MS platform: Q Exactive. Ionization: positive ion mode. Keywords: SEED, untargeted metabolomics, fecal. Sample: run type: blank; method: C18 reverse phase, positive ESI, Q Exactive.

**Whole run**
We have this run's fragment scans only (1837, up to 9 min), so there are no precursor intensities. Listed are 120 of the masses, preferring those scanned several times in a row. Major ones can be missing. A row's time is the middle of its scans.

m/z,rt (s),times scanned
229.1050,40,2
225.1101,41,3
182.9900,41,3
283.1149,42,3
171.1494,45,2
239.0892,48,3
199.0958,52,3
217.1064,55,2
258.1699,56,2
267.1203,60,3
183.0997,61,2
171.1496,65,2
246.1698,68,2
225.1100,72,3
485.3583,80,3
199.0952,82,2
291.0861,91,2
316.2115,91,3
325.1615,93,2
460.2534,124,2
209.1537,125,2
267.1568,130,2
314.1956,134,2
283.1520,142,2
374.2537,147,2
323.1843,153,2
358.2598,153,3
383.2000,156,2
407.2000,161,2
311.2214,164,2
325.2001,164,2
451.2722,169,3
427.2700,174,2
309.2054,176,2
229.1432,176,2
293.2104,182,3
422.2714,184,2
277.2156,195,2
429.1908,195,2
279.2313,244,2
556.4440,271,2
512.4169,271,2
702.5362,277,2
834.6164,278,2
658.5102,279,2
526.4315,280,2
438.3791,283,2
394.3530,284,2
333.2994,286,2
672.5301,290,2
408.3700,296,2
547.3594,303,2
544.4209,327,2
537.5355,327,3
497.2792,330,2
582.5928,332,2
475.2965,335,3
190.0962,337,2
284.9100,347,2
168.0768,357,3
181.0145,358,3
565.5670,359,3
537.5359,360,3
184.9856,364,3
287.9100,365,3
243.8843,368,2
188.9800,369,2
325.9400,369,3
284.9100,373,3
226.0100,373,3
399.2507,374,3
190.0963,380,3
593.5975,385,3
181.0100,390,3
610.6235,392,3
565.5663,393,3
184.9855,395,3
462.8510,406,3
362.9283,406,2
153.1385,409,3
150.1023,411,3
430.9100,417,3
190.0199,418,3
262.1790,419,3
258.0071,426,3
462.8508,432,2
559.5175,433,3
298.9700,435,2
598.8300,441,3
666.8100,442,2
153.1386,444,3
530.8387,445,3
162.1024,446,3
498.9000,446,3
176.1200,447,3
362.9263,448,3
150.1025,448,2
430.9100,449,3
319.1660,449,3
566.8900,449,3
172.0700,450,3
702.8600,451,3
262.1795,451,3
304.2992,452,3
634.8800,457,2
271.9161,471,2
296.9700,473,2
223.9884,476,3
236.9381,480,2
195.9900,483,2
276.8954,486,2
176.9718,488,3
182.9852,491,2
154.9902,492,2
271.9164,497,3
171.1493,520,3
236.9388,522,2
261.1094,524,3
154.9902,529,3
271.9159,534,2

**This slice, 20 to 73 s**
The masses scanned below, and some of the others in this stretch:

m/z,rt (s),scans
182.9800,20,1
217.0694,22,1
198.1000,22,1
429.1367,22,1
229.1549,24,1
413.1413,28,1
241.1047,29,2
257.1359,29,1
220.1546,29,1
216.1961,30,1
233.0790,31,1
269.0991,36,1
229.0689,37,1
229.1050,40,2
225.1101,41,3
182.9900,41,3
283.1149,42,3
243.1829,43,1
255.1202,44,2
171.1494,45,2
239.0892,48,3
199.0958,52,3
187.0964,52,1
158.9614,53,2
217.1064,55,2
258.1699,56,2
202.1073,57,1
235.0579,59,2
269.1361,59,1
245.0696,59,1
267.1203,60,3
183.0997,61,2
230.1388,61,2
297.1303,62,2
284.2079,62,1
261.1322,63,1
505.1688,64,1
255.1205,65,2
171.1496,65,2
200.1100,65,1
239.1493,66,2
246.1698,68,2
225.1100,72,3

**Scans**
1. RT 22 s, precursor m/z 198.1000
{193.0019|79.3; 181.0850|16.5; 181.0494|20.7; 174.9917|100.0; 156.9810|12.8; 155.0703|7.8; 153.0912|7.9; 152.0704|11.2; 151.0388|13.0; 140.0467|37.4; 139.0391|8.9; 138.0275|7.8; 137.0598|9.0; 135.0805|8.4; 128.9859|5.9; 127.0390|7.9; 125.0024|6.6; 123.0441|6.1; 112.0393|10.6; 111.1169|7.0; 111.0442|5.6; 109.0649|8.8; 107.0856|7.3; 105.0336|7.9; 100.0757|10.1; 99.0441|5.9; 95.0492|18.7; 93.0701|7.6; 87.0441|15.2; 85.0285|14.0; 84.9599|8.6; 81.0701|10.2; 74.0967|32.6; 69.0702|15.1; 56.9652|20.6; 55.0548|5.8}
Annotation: Best ion formula, uncertain: C7H12N5O2+. Another ion of the same compound would help confirm this. Much of the strong signal is not assigned to this ion.

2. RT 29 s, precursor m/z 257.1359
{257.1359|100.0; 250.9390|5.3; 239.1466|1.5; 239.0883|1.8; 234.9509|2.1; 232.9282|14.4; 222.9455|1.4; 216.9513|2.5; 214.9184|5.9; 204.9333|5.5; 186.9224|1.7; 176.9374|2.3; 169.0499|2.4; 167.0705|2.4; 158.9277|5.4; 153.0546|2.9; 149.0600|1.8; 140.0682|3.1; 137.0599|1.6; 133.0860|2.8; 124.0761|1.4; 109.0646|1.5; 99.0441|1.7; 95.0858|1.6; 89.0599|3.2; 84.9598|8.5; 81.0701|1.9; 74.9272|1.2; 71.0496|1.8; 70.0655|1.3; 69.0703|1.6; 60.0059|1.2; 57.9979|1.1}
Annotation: Best ion formula, uncertain: C11H22NaO5+. Another ion of the same compound would help confirm this.

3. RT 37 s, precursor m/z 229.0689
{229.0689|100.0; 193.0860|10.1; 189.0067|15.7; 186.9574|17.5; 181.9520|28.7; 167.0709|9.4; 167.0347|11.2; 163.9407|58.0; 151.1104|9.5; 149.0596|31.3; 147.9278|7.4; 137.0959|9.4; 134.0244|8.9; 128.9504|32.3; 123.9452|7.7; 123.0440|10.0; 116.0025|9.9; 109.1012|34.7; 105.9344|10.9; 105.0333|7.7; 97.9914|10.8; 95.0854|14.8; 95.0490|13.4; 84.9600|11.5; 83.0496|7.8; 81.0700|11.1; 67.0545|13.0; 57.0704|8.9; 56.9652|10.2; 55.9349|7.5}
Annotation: Best ion formula, uncertain: C9H10N4NaO2+. Another ion of the same compound would help confirm this.

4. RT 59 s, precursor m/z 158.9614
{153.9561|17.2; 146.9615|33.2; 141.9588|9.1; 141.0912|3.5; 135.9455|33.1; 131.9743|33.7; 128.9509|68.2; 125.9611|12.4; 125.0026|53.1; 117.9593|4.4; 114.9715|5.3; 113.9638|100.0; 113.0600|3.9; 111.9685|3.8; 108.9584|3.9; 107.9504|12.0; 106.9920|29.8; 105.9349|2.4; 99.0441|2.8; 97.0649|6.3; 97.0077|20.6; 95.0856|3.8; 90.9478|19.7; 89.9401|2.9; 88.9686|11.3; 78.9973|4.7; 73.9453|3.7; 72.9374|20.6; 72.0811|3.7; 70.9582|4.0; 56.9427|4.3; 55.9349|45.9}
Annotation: Likely salt cluster ion. Confidence 0.80.

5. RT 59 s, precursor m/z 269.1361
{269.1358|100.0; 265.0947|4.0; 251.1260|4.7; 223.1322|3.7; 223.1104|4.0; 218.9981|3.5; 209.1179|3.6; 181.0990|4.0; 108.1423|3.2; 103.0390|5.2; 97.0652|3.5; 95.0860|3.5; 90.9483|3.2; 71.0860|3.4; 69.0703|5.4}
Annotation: Best ion formula, uncertain: C12H22NaO5+. Confidence 0.58.
Assigned peaks: 69.0703 C5H9+; 71.0860 C5H11+; 95.0860 C7H11+; 97.0652 C6H9O+; 103.0390 C4H7O3+; 209.1179 C12H17O3+; 223.1322 C11H20NaO3+ loss of CH2O2; 251.1260 C12H20NaO4+ loss of H2O; 269.1358 precursor

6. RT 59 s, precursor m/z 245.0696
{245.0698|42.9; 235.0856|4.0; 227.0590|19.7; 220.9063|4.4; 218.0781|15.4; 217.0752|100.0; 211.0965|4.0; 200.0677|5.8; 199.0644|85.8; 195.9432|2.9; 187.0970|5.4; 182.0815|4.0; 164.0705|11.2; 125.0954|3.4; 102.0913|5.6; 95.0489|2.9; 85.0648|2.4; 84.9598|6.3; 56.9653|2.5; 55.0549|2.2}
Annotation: Likely metal adduct ion. Confidence 0.85.

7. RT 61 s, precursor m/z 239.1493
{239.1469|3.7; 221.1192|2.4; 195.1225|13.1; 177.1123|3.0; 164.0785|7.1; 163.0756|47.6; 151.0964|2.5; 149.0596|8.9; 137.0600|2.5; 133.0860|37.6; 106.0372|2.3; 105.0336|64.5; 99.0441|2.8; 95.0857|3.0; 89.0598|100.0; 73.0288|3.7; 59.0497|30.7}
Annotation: [M+H]+ of C10H22O6; a weak lead is pentaethylene glycol, OCCOCCOCCOCCOCCO or something close to it. Confidence 0.63. Likely class: Organooxygen compounds.
Ranked candidates for C10H22O6 [M+H]+: pentaethylene glycol, OCCOCCOCCOCCOCCO (0.27); other (0.73)
Assigned peaks: 59.0497 C3H7O+; 89.0598 C4H9O2+; 105.0336 C7H5O+; 133.0860 C6H13O3+; 195.1225 C8H19O5+ loss of C2H4O; 239.1469 precursor

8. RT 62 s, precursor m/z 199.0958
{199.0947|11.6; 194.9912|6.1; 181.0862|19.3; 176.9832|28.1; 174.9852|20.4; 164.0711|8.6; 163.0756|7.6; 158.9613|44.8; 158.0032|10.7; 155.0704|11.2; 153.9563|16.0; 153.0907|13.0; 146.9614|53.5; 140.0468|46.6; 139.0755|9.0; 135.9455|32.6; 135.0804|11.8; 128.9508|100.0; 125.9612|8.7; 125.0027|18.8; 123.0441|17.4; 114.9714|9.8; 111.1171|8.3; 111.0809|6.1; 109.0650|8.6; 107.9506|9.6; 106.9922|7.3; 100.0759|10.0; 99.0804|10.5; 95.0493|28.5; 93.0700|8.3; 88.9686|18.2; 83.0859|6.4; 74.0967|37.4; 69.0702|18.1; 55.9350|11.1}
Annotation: Composition C10H15O4+; not identified further. A better scan would help confirm this. Much of the strong signal is not assigned to this ion.

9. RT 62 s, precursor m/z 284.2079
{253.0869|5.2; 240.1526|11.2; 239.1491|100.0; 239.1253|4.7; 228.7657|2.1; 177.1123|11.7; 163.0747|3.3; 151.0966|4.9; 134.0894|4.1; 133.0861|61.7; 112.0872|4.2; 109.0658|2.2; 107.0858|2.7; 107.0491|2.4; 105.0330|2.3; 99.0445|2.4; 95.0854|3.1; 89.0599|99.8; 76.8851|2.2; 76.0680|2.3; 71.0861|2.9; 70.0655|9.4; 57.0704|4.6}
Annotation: Tentatively 3,6,9,12,15-Pentaoxaheptadecan-1-ol, CCOCCOCCOCCOCCOCCO (C12H26O6, [M+NH4]+). Confidence 0.53. Likely class: Organooxygen compounds.
Ranked candidates for C12H26O6 [M+NH4]+: 3,6,9,12,15-Pentaoxaheptadecan-1-ol, CCOCCOCCOCCOCCOCCO (0.53); other (0.47)
Assigned peaks: 57.0704 C4H9+; 89.0599 C4H9O2+; 133.0861 C6H13O3+; 151.0966 C6H15O4+; 239.1491 C10H23O6+ loss of C2H7N

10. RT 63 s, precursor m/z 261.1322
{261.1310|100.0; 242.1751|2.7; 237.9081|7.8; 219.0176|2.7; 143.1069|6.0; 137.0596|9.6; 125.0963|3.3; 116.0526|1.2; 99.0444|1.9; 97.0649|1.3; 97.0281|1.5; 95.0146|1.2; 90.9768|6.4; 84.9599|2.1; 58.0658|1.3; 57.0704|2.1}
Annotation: Appears at about the same time as scan 7, and together they fit one molecule, C10H22O6, as [M+H]+ there and [M+Na]+ here. [M+Na]+ of C10H22O6; a weak lead is pentaethylene glycol, OCCOCCOCCOCCOCCO or something close to it. Another ion of the same compound would help confirm this. Confidence 0.55.
Assigned peaks: 57.0704 C4H9+; 97.0281 C5H5O2+; 97.0649 C6H9O+; 99.0444 C5H7O2+; 125.0963 C8H13O+; 137.0596 C8H9O2+; 143.1069 C8H15O2+; 261.1310 precursor

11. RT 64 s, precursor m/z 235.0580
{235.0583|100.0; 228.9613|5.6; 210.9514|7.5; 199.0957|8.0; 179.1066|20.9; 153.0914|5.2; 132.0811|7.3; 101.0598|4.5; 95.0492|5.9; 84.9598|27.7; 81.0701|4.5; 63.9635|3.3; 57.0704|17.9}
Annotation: Best ion formula, uncertain: C10H12NaO5+. Another ion of the same compound would help confirm this.

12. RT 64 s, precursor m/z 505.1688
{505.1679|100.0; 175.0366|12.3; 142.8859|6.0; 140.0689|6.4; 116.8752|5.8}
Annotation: Composition C23H30NaO11+; not identified further. A better scan would help confirm this.

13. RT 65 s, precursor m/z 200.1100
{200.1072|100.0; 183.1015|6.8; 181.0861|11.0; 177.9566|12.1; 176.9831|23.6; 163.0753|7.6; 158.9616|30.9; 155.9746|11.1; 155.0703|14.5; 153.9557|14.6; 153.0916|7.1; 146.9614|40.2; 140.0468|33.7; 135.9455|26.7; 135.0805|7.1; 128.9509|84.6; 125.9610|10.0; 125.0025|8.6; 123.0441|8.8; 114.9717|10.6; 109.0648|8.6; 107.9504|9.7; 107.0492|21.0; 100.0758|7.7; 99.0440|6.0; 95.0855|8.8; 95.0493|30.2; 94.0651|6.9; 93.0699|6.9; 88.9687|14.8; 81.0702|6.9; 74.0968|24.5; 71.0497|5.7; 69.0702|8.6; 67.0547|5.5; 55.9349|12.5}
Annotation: Low-mass fragments fit 95.0855 C7H11+, 94.0651 C6H8N+, 93.0699 C7H9+, 81.0702 C6H9+, 74.0968 C4H12N+, 71.0497 C4H7O+, 69.0702 C5H9+, 67.0547 C5H7+. Formula: undetermined. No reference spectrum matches.

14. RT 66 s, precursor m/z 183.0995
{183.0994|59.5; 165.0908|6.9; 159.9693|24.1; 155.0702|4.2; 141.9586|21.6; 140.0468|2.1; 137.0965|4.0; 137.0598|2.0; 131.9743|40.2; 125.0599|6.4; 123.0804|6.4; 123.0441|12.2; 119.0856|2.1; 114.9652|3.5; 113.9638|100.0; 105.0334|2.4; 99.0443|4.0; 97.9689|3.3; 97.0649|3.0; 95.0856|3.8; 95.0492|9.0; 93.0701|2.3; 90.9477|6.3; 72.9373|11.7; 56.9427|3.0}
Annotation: Best ion formula, uncertain: C6H11N6O+. A better scan would help confirm this. Much of the strong signal is not assigned to this ion.

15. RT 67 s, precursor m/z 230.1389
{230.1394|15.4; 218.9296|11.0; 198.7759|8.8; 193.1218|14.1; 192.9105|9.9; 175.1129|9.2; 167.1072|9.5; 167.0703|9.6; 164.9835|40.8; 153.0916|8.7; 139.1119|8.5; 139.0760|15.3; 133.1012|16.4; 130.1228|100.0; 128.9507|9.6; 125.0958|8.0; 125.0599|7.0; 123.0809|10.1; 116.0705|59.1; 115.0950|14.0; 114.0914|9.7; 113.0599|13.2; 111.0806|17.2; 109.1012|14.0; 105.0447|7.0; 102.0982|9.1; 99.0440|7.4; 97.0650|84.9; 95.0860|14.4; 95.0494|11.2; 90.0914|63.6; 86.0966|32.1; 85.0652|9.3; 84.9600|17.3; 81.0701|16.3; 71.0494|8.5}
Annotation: Likely formula C11H19NO4 ([M+H]+, ion C11H20NO4+). Confidence 0.79.
Assigned peaks: 71.0494 C4H7O+; 81.0701 C6H9+; 85.0652 C5H9O+; 86.0966 C5H12N+; 90.0914 C4H12NO+; 95.0494 C6H7O+; 95.0860 C7H11+; 97.0650 C6H9O+; 99.0440 C5H7O2+; 109.1012 C8H13+; 111.0806 C7H11O+; 113.0599 C6H9O2+; 114.0914 C6H12NO+; 116.0705 C5H10NO2+; 123.0809 C8H11O+; 125.0599 C7H9O2+; 125.0958 C8H13O+; 130.1228 C7H16NO+; 133.1012 C10H13+; 139.0760 C8H11O2+ loss of C3H9NO2; 139.1119 C9H15O+ loss of C2H5NO3; 153.0916 C9H13O2+ loss of C2H7NO2; 167.0703 C9H11O3+; 167.1072 C10H15O2+ loss of CH5NO2; 230.1394 precursor

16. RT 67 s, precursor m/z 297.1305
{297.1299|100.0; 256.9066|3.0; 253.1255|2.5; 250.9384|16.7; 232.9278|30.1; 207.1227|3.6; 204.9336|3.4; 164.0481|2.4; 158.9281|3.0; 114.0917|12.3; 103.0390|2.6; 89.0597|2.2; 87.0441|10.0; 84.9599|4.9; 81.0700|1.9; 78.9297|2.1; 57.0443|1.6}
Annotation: Best ion formula, uncertain: C13H22NaO6+. Another ion of the same compound would help confirm this.

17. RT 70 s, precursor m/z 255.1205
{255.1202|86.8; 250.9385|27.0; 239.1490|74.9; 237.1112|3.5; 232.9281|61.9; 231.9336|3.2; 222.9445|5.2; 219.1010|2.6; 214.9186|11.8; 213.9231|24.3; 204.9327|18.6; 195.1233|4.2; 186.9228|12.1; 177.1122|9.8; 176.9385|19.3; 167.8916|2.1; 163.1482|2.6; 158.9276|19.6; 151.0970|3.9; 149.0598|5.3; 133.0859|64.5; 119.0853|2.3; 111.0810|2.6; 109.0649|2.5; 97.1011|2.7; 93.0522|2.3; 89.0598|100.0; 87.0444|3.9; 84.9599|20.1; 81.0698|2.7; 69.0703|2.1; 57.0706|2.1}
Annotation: Best ion formula, uncertain: C11H20NaO5+. A better scan would help confirm this. Much of the strong signal is not assigned to this ion.

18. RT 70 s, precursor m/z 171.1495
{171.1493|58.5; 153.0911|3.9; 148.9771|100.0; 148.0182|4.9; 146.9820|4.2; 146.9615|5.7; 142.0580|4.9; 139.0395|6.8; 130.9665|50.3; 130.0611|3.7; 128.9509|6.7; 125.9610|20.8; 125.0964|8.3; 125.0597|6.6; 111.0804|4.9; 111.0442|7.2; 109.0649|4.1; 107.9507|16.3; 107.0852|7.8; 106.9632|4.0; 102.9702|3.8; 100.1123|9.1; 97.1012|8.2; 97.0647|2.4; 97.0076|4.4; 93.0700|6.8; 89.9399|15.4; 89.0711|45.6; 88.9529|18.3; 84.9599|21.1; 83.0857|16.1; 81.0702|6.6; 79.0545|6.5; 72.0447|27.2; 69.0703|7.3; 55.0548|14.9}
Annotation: Best ion formula, uncertain: C9H19N2O+. Much of the strong signal is not assigned to this ion.

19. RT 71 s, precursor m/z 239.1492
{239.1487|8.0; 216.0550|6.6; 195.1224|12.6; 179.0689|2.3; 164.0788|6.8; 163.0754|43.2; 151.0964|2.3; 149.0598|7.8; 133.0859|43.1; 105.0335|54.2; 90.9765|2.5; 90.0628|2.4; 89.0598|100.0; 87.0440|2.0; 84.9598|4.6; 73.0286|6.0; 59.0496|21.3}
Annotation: [M+H]+ of C10H22O6; a weak lead is pentaethylene glycol, OCCOCCOCCOCCOCCO or something close to it. Confidence 0.63. Likely class: Organooxygen compounds.
Ranked candidates for C10H22O6 [M+H]+: pentaethylene glycol, OCCOCCOCCOCCOCCO (0.27); other (0.73)
Assigned peaks: 59.0496 C3H7O+; 73.0286 C3H5O2+; 89.0598 C4H9O2+; 105.0335 C7H5O+; 133.0859 C6H13O3+; 195.1224 C8H19O5+ loss of C2H4O; 239.1487 precursor

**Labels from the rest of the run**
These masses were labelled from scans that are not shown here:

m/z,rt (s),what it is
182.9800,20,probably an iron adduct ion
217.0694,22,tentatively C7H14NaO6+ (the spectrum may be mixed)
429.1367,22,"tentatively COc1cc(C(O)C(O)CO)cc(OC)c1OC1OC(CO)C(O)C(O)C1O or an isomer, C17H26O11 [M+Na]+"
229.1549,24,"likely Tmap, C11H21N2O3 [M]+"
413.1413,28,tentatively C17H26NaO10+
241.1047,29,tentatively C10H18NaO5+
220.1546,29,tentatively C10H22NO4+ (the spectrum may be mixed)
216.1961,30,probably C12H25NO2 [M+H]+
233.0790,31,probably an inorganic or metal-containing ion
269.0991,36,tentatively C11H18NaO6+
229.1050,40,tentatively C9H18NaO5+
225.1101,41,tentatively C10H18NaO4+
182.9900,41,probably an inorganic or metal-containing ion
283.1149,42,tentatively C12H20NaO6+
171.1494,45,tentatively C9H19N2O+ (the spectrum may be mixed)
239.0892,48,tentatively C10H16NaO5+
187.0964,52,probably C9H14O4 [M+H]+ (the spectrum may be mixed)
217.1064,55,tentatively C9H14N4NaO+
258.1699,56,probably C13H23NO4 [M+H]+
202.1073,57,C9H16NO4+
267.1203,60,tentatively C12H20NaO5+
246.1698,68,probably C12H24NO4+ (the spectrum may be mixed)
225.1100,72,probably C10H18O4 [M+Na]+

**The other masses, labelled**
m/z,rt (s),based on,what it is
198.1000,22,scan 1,tentatively C7H12N5O2+ (the spectrum may be mixed)
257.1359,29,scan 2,tentatively C11H22NaO5+
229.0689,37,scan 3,tentatively C9H10N4NaO2+
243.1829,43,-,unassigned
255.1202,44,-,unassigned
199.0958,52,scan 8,probably C10H15O4+ (the spectrum may be mixed)
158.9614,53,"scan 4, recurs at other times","probably a salt cluster ion (perhaps background, or a peak's tail)"
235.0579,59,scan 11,tentatively C10H12NaO5+
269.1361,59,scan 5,tentatively C12H22NaO5+
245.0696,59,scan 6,probably a metal adduct ion
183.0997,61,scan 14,tentatively C6H11N6O+ (the spectrum may be mixed)
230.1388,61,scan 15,probably C11H19NO4 [M+H]+
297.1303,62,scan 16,tentatively C13H22NaO6+
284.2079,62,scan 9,"tentatively 3,6,9,12,15-Pentaoxaheptadecan-1-ol, C12H26O6 [M+NH4]+, usually a lab contaminant"
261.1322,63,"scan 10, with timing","probably [M+Na]+ of the molecule that gives 239.1493 (tentatively pentaethylene glycol or an isomer), usually a lab contaminant"
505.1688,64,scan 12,probably C23H30NaO11+
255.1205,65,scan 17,tentatively C11H20NaO5+ (the spectrum may be mixed)
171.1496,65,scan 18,tentatively C9H19N2O+ (the spectrum may be mixed)
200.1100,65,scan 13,unassigned
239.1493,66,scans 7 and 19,"tentatively pentaethylene glycol or an isomer, C10H22O6 [M+H]+, usually a lab contaminant"

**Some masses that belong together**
- At 66 s, 2 masses probably come from one molecule, tentatively pentaethylene glycol or an isomer (C10H22O6), usually a lab contaminant: 239.1493 [M+H]+ and 261.1322 [M+Na]+.